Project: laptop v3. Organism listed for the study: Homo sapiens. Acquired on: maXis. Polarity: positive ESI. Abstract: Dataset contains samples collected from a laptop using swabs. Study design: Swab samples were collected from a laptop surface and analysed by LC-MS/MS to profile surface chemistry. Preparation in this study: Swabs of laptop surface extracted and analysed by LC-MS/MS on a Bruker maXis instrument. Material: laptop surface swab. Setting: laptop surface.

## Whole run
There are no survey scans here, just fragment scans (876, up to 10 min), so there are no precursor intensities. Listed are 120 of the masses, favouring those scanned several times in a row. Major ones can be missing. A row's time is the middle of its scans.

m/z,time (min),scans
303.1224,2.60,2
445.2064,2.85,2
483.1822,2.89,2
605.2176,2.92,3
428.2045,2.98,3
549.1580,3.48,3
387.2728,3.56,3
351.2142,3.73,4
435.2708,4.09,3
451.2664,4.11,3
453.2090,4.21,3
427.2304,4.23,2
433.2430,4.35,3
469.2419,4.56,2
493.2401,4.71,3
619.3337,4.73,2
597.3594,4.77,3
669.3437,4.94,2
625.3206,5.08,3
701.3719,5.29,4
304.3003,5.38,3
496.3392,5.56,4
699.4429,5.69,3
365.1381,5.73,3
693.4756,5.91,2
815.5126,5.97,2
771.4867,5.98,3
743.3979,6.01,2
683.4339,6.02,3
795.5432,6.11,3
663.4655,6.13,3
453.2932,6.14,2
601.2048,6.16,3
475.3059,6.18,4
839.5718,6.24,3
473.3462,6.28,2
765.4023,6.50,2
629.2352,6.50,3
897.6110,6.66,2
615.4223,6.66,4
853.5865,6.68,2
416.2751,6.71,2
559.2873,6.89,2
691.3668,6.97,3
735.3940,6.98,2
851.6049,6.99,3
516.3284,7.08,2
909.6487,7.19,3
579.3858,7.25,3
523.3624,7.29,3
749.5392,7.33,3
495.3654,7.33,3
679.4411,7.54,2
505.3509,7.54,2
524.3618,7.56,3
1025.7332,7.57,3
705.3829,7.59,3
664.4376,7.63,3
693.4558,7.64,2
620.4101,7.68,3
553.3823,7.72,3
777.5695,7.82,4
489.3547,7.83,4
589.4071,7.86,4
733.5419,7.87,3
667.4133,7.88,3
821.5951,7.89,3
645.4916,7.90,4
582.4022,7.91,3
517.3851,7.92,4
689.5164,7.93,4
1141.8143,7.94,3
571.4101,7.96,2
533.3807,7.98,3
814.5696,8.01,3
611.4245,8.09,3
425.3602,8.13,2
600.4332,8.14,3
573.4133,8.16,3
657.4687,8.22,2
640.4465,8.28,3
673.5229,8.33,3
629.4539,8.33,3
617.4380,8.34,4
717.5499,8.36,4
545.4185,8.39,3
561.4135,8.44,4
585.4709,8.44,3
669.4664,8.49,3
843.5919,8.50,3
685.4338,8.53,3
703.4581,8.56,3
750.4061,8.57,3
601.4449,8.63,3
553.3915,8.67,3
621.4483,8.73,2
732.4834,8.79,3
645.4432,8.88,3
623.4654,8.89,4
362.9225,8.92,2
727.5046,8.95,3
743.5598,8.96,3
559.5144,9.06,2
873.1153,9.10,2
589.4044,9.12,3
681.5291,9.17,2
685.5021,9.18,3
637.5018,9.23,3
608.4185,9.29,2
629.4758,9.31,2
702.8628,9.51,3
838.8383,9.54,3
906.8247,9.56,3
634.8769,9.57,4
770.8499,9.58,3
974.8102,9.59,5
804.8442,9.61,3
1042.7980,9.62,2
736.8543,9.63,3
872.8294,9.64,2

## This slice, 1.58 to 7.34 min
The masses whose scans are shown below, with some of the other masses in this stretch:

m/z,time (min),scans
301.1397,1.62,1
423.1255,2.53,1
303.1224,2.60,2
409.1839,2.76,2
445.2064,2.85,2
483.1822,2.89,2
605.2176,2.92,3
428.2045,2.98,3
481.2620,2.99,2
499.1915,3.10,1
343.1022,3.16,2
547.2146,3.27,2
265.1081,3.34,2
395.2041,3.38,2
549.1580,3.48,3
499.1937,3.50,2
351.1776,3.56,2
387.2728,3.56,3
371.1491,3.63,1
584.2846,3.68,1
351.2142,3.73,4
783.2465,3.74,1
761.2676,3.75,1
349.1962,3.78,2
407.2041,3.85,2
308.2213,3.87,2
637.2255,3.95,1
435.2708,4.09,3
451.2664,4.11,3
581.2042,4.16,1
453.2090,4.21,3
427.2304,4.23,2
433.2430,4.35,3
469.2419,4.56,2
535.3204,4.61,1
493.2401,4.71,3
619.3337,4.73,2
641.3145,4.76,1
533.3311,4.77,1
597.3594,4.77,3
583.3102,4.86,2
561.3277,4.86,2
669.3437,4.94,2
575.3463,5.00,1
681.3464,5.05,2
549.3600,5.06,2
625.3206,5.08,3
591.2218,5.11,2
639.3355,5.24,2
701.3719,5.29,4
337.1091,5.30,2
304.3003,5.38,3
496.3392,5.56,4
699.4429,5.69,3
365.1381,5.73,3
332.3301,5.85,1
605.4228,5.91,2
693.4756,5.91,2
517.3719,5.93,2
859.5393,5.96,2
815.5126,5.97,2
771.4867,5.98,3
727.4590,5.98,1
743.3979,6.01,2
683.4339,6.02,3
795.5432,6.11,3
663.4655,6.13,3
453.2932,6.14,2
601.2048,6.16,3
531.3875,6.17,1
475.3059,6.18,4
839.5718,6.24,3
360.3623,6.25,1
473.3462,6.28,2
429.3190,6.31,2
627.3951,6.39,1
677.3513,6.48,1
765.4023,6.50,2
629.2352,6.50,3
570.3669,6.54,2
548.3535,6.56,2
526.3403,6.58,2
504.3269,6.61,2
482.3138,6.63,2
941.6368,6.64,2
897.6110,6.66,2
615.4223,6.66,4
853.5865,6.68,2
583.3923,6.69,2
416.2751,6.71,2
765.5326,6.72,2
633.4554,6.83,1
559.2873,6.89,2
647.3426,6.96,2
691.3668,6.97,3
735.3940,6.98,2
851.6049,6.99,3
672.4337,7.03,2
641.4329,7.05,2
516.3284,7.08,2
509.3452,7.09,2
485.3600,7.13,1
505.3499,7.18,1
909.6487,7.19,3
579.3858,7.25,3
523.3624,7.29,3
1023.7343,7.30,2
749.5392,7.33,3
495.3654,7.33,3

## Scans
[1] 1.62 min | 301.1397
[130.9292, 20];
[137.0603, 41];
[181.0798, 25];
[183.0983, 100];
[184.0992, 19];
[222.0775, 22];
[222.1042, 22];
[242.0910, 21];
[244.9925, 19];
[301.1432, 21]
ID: Formula: undetermined. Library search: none.

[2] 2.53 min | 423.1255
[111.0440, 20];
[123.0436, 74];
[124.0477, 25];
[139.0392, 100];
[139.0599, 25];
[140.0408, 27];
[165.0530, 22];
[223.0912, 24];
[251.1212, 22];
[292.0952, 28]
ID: The ion is C20H23O10+. A better scan would help confirm this. Much of the strong signal is not assigned to this ion.

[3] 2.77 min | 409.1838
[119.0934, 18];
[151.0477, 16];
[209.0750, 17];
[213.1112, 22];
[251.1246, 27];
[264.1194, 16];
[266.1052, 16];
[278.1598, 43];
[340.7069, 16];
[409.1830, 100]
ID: Ion formula probably C19H30NaO8+. Another ion of the same compound would help confirm this. Much of the strong signal is not assigned to this ion.

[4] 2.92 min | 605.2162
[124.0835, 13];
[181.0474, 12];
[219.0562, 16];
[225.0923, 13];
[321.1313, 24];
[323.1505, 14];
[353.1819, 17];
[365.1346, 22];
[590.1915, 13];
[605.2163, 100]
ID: Ion formula probably C28H38NaO13+. A better scan would help confirm this. Confidence 0.67.
Assigned peaks: m/z 181.0474 C7H10NaO4+; m/z 225.0923 C15H13O2+; m/z 323.1505 C17H23O6+; m/z 353.1819 C15H29O9+; m/z 365.1346 C20H22NaO5+; m/z 605.2163 precursor

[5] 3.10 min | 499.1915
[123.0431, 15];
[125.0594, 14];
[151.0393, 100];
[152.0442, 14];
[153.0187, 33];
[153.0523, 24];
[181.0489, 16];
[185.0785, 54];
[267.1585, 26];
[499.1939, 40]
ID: Ion formula probably C25H32NaO9+. Another ion of the same compound would help confirm this. Confidence 0.51.
Assigned peaks: m/z 123.0431 C7H7O2+; m/z 125.0594 C7H9O2+; m/z 151.0393 C8H7O3+; m/z 153.0187 C7H5O4+; m/z 153.0523 C6H10NaO3+; m/z 181.0489 C9H9O4+; m/z 185.0785 C7H14NaO4+; m/z 267.1585 C15H23O4+; m/z 499.1939 precursor

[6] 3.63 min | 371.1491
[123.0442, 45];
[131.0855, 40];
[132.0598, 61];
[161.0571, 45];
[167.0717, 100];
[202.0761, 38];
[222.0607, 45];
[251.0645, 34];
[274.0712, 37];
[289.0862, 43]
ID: Low-mass fragments fit 131.0855 C10H11+. Formula: undetermined. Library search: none.

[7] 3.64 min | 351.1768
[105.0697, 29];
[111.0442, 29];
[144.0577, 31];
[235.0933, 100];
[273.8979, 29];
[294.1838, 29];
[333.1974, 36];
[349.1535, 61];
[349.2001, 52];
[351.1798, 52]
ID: Ion formula probably C17H28NaO6+. A better scan would help confirm this.

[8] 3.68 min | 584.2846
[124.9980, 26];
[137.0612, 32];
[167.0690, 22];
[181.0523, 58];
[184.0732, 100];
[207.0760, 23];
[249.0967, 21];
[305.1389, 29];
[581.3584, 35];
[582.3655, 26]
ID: Formula: undetermined. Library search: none.

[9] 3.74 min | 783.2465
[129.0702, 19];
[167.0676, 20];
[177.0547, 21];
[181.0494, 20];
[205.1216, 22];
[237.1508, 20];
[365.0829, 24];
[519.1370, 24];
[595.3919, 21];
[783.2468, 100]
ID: Likely formula C37H44O17 ([M+Na]+, ion C37H44NaO17+). Another ion of the same compound would help confirm this. Confidence 0.83.
Assigned peaks: m/z 129.0702 C10H9+; m/z 167.0676 C7H12NaO3+; m/z 177.0547 C10H9O3+; m/z 181.0494 C9H9O4+; m/z 205.1216 C13H17O2+; m/z 519.1370 C21H27O15+; m/z 783.2468 precursor

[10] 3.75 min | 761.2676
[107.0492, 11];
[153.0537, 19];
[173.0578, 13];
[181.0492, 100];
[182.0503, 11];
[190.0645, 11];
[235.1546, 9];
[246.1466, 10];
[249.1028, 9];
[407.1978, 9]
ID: Comes out with scan 9, and together they fit one molecule, C37H44O17, as [M+Na]+ there and [M+H]+ here. That would make the ion C37H45O17+.
Assigned peaks: m/z 107.0492 C7H7O+; m/z 153.0537 C8H9O3+; m/z 181.0492 C9H9O4+; m/z 235.1546 C11H23O5+; m/z 407.1978 C29H27O2+
Ranked candidates for C37H44O17 [M+H]+: 0.18 COc1cc(C(=O)OCC2OC(Oc3c(OC)cc(C4OCC5C(c6cc(OC)c(O)c(OC)c6)OCC45)cc3OC)C(O)C(O)C2O)cc(OC)c1O (in silico); 0.82 something else

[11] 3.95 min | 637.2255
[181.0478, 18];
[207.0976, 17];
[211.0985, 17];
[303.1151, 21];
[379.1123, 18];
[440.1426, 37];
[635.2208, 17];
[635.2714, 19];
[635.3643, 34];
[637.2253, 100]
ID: Ion formula probably C32H38NaO12+. A better scan would help confirm this.

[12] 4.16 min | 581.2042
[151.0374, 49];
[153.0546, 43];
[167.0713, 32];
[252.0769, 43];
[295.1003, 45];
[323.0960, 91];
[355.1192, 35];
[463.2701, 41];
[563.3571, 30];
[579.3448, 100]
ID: Formula: undetermined. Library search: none.

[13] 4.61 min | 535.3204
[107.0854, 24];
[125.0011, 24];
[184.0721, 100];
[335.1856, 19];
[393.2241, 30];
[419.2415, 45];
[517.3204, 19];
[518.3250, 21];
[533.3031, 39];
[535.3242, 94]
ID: Low-mass fragments fit 107.0854 C8H11+. Formula: undetermined. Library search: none.

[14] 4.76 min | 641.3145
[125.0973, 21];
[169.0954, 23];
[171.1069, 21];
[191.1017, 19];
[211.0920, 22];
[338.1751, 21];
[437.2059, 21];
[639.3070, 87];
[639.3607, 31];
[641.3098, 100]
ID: Formula: undetermined. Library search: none.

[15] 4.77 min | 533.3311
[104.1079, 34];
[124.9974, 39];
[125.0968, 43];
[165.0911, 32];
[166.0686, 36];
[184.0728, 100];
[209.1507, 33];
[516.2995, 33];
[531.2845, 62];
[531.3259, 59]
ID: Low-mass fragments fit 125.0968 C8H13O+, 104.1079 C5H14NO+. Formula: undetermined. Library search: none.

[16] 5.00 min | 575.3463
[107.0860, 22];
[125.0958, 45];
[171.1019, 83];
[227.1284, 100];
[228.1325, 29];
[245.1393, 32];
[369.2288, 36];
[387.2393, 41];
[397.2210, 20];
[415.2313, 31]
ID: Ion formula probably C29H51O11+.
Assigned peaks: m/z 107.0860 C8H11+; m/z 125.0958 C8H13O+; m/z 171.1019 C9H15O3+; m/z 227.1284 C12H19O4+; m/z 245.1393 C12H21O5+; m/z 369.2288 C20H33O6+; m/z 387.2393 C20H35O7+; m/z 397.2210 C21H33O7+; m/z 415.2313 C21H35O8+

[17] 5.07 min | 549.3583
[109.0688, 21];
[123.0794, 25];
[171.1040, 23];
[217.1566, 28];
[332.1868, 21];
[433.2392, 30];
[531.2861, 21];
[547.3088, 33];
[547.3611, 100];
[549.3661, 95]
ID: Formula: undetermined. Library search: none.

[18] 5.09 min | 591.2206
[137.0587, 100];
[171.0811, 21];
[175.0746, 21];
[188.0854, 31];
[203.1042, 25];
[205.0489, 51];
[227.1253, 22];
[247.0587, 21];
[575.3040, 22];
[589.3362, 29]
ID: Ion formula probably C31H36NaO10+. Confidence 0.60.
Assigned peaks: m/z 137.0587 C8H9O2+; m/z 171.0811 C12H11O+; m/z 175.0746 C11H11O2+; m/z 203.1042 C11H16NaO2+; m/z 205.0489 C11H9O4+; m/z 227.1253 C10H20NaO4+

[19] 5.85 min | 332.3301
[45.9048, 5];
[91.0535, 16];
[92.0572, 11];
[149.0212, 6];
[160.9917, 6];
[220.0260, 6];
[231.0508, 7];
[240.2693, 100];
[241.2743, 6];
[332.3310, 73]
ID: Tentatively Benzyl-dimethyl-tetradecylammonium, CCCCCCCCCCCCCC[N+](C)(C)Cc1ccccc1 or a related isomer (C23H42N, [M]+). Confidence 0.57. Class: Benzene and substituted derivatives. A better scan would help confirm this.
Assigned peaks: m/z 91.0535 C7H7+; m/z 240.2693 C16H34N+; m/z 332.3310 precursor

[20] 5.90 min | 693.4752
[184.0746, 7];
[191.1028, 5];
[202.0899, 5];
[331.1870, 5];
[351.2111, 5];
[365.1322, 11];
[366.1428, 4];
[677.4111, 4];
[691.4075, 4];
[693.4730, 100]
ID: Formula: undetermined. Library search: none.

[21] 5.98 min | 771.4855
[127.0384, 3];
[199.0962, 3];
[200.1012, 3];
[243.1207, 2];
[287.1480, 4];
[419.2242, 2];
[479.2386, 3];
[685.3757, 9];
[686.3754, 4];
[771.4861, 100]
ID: Ion formula probably C39H72NaO13+. Confidence 0.58.
Assigned peaks: m/z 127.0384 C6H7O3+; m/z 199.0962 C10H15O4+; m/z 243.1207 C10H20NaO5+; m/z 685.3757 C33H58NaO13+; m/z 771.4861 precursor
Ranked candidates for C39H72O13 [M+Na]+: 0.20 CCCCCCCCCc1ccc(OCCOCCOCCOCCOCCOCCOCCOCCOCCOCCOCCOCCO)cc1; 0.80 something else

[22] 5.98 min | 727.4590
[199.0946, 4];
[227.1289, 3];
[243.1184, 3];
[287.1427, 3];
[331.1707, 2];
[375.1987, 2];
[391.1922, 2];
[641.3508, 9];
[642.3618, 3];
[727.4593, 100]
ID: Ion formula probably C39H67O12+. A better scan would help confirm this.

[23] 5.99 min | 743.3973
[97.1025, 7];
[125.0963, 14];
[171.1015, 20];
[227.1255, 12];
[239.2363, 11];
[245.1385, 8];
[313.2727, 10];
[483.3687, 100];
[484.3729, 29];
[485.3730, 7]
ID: A weak lead: PI 25:1;O2, C34H63O15P, [M+H]+. Confidence 0.64.
Assigned peaks: m/z 125.0963 C8H13O+; m/z 171.1015 C9H15O3+; m/z 239.2363 C16H31O+; m/z 245.1385 C12H21O5+; m/z 313.2727 C19H37O3+; m/z 483.3687 C28H51O6+

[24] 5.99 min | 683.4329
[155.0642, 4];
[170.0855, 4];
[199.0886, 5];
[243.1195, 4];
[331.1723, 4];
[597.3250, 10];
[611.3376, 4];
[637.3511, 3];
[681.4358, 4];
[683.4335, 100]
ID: Ion formula probably C37H63O11+. A better scan would help confirm this.

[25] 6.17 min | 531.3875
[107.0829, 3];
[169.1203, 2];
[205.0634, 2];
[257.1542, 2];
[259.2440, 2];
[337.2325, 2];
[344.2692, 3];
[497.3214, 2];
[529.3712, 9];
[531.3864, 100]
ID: Formula: undetermined. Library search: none.

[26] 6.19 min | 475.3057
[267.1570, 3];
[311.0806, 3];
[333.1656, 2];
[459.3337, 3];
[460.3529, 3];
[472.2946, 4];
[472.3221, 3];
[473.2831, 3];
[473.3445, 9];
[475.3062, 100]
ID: Ion formula probably C28H43O6+. A better scan would help confirm this.

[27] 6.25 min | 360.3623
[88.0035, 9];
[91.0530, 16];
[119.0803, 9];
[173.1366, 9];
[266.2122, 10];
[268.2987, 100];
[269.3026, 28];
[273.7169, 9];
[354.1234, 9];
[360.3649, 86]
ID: Tentatively Cetalkonium, CCCCCCCCCCCCCCCC[N+](C)(C)Cc1ccccc1 or a related isomer (C25H46N, [M]+). Confidence 0.61. Class: Benzene and substituted derivatives.
Assigned peaks: m/z 268.2987 C18H38N+; m/z 360.3649 precursor

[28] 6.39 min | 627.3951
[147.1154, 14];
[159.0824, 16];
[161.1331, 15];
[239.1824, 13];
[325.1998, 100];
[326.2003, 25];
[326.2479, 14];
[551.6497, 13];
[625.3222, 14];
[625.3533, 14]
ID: Low-mass fragments fit 161.1331 C12H17+. Formula: undetermined. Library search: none.

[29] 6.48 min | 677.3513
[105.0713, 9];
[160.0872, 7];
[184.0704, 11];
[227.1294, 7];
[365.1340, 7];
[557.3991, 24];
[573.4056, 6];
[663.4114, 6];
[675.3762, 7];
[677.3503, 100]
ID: Formula: undetermined. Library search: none.

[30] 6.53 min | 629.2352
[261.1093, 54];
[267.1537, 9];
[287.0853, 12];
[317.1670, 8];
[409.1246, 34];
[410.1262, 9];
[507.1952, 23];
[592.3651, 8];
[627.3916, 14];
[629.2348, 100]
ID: Formula: undetermined. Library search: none.

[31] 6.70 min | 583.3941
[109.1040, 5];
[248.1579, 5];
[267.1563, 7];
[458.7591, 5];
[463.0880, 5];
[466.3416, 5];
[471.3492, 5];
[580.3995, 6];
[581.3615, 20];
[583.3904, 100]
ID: Formula: undetermined. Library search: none.

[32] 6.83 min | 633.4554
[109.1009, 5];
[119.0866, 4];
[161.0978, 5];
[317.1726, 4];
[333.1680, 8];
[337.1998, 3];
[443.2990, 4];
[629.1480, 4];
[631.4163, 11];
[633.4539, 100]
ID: Low-mass fragments fit 109.1009 C8H13+. Formula: undetermined. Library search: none.

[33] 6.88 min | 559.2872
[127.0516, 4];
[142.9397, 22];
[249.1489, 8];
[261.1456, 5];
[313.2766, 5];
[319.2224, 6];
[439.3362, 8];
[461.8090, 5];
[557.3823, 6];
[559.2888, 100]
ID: Formula: undetermined. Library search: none.

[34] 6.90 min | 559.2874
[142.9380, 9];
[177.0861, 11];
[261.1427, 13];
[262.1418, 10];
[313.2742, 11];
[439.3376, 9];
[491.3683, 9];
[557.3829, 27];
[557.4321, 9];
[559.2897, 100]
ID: Formula: undetermined. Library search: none.

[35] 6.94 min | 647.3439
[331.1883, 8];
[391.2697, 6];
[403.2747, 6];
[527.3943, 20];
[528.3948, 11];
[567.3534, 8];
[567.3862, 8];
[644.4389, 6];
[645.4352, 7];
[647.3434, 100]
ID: Precursor loses SO3 to 567.3862. Formula: undetermined. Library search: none.

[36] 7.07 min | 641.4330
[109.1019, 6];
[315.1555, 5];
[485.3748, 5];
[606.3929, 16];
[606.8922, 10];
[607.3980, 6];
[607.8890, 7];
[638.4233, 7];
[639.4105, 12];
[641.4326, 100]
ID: Precursor loses H2O + NH3 to 606.3929. Low-mass fragments fit 109.1019 C8H13+. Formula: undetermined. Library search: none.

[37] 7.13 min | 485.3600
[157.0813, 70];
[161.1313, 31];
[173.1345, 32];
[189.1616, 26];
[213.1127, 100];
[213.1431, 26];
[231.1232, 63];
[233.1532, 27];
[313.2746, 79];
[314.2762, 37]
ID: Formula: undetermined. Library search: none.

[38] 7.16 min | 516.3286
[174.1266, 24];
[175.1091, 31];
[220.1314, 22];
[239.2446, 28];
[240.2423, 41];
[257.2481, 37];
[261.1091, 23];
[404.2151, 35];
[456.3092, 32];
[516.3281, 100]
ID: Likely formula C28H47NO6 ([M+Na]+, ion C28H47NNaO6+). A better scan would help confirm this. Confidence 0.83.
Assigned peaks: m/z 174.1266 C12H16N+; m/z 175.1091 C10H16NaO+; m/z 220.1314 C11H19NNaO2+; m/z 257.2481 C16H33O2+; m/z 261.1091 C13H18NaO4+; m/z 404.2151 C21H33NaO6+•; m/z 456.3092 C26H43NNaO4+; m/z 516.3281 precursor

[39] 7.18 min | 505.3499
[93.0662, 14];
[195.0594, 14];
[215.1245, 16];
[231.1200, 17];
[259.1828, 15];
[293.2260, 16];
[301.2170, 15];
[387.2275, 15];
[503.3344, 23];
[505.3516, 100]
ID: The ion is C28H50NaO6+. Another ion of the same compound would help confirm this. Much of the strong signal is not assigned to this ion.

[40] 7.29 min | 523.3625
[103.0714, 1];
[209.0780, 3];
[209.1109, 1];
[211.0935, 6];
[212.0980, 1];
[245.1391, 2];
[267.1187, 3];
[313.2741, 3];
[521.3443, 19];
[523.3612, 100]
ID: Ion formula probably C28H52NaO7+.

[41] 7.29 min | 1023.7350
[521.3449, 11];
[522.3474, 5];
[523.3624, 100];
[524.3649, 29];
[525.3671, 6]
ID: Ion formula probably C56H104NaO14+. Much of the strong signal is not assigned to this ion.

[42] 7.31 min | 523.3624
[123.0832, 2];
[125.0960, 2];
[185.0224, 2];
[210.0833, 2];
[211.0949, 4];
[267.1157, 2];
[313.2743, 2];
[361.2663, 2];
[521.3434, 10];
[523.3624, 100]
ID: Ion formula probably C28H52NaO7+. A better scan would help confirm this.

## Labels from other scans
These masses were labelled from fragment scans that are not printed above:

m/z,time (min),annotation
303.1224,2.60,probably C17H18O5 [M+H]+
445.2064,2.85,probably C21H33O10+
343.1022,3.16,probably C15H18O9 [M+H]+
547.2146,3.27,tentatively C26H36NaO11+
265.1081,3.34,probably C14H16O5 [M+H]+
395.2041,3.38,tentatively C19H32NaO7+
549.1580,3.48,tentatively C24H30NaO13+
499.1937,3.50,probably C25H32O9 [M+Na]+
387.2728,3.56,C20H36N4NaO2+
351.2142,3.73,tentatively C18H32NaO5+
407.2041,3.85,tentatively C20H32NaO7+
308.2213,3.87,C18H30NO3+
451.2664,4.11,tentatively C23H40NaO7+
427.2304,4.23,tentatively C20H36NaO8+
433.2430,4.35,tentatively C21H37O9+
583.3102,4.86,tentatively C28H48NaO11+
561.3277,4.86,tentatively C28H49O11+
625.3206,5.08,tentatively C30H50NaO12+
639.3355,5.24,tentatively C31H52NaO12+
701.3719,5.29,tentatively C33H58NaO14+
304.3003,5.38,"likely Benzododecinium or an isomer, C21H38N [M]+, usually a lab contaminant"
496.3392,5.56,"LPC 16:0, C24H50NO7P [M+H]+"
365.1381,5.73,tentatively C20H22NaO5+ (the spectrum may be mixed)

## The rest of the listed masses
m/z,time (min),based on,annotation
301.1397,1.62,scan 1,unknown
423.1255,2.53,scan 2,probably C20H23O10+ (the spectrum may be mixed)
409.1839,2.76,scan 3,tentatively C19H30NaO8+ (the spectrum may be mixed)
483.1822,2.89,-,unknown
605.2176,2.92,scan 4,tentatively C28H38NaO13+
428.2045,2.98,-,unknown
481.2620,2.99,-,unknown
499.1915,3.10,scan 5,tentatively C25H32NaO9+
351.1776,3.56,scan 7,tentatively C17H28NaO6+
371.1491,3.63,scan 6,unknown
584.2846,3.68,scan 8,unknown
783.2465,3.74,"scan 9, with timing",probably [M+Na]+ of the molecule that gives 761.2676 (C37H44O17)
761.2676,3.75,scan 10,probably C37H44O17 [M+H]+
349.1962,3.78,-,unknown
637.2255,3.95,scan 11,tentatively C32H38NaO12+
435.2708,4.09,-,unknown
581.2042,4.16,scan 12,unknown
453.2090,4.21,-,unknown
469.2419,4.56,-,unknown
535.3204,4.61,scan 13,unknown
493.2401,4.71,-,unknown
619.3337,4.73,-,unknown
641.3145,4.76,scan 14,unknown
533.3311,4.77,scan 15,unknown
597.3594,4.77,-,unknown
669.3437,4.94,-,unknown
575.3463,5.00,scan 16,tentatively C29H51O11+
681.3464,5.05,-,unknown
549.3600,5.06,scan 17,unknown
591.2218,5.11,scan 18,tentatively C31H36NaO10+
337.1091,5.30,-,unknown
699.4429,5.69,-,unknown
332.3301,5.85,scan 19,"tentatively Benzyl-dimethyl-tetradecylammonium or an isomer, C23H42N [M]+, usually a lab contaminant"
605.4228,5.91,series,"probably an ethoxylated polymer, in a series with steps of C2H4O"
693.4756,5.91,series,"probably an ethoxylated polymer, in a series with steps of C2H4O"
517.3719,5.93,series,"probably an ethoxylated polymer, in a series with steps of C2H4O"
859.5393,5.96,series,"probably an ethoxylated polymer, in a series with steps of C2H4O"
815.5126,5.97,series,"probably an ethoxylated polymer, in a series with steps of C2H4O"
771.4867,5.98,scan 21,"tentatively C39H72NaO13+, in a PEG-type series, so probably a contaminant"
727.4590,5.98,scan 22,"tentatively C39H67O12+, in a PEG-type series, so probably a contaminant"
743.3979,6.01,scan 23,"tentatively PI 25:1;O2, C34H63O15P [M+H]+"
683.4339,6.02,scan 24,"tentatively C37H63O11+, in a PEG-type series, so probably a contaminant"
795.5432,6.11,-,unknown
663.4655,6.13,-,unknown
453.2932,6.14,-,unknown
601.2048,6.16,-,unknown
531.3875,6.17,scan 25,unknown
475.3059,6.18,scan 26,tentatively C28H43O6+
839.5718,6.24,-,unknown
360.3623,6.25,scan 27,"tentatively Cetalkonium or an isomer, C25H46N [M]+, usually a lab contaminant"
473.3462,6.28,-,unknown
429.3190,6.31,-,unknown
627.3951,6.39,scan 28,unknown
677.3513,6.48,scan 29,unknown
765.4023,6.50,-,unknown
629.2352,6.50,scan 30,unknown
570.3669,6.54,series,"probably an ethoxylated polymer, in a series with steps of C2H4O"
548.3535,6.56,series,"probably an ethoxylated polymer, in a series with steps of C2H4O"
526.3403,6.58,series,"probably an ethoxylated polymer, in a series with steps of C2H4O"
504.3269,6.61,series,"probably an ethoxylated polymer, in a series with steps of C2H4O"
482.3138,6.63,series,"probably an ethoxylated polymer, in a series with steps of C2H4O"
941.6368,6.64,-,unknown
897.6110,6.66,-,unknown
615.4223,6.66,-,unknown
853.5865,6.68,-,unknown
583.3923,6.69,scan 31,unknown
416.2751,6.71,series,"probably an ethoxylated polymer, in a series with steps of C2H4O"
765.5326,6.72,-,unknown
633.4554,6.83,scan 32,unknown
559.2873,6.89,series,"probably an ethoxylated polymer, in a series with steps of C2H4O"
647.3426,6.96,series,"probably an ethoxylated polymer, in a series with steps of C2H4O"
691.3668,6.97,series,"probably an ethoxylated polymer, in a series with steps of C2H4O"
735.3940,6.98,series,"probably an ethoxylated polymer, in a series with steps of C2H4O"
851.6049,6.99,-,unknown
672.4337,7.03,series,"probably an ethoxylated polymer, in a series with steps of C2H4O"
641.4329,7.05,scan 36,unknown
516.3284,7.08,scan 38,probably C28H47NO6 [M+Na]+
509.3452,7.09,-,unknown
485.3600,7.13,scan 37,unknown
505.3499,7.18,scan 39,probably C28H50NaO6+ (the spectrum may be mixed)
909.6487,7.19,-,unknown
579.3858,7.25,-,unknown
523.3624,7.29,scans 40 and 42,tentatively C28H52NaO7+
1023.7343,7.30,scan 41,tentatively C56H104NaO14+ (the spectrum may be mixed)
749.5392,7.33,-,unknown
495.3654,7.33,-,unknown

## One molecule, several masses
- At 3.75 min, 2 masses probably come from one molecule, C37H44O17: 761.2676 [M+H]+ and 783.2465 [M+Na]+.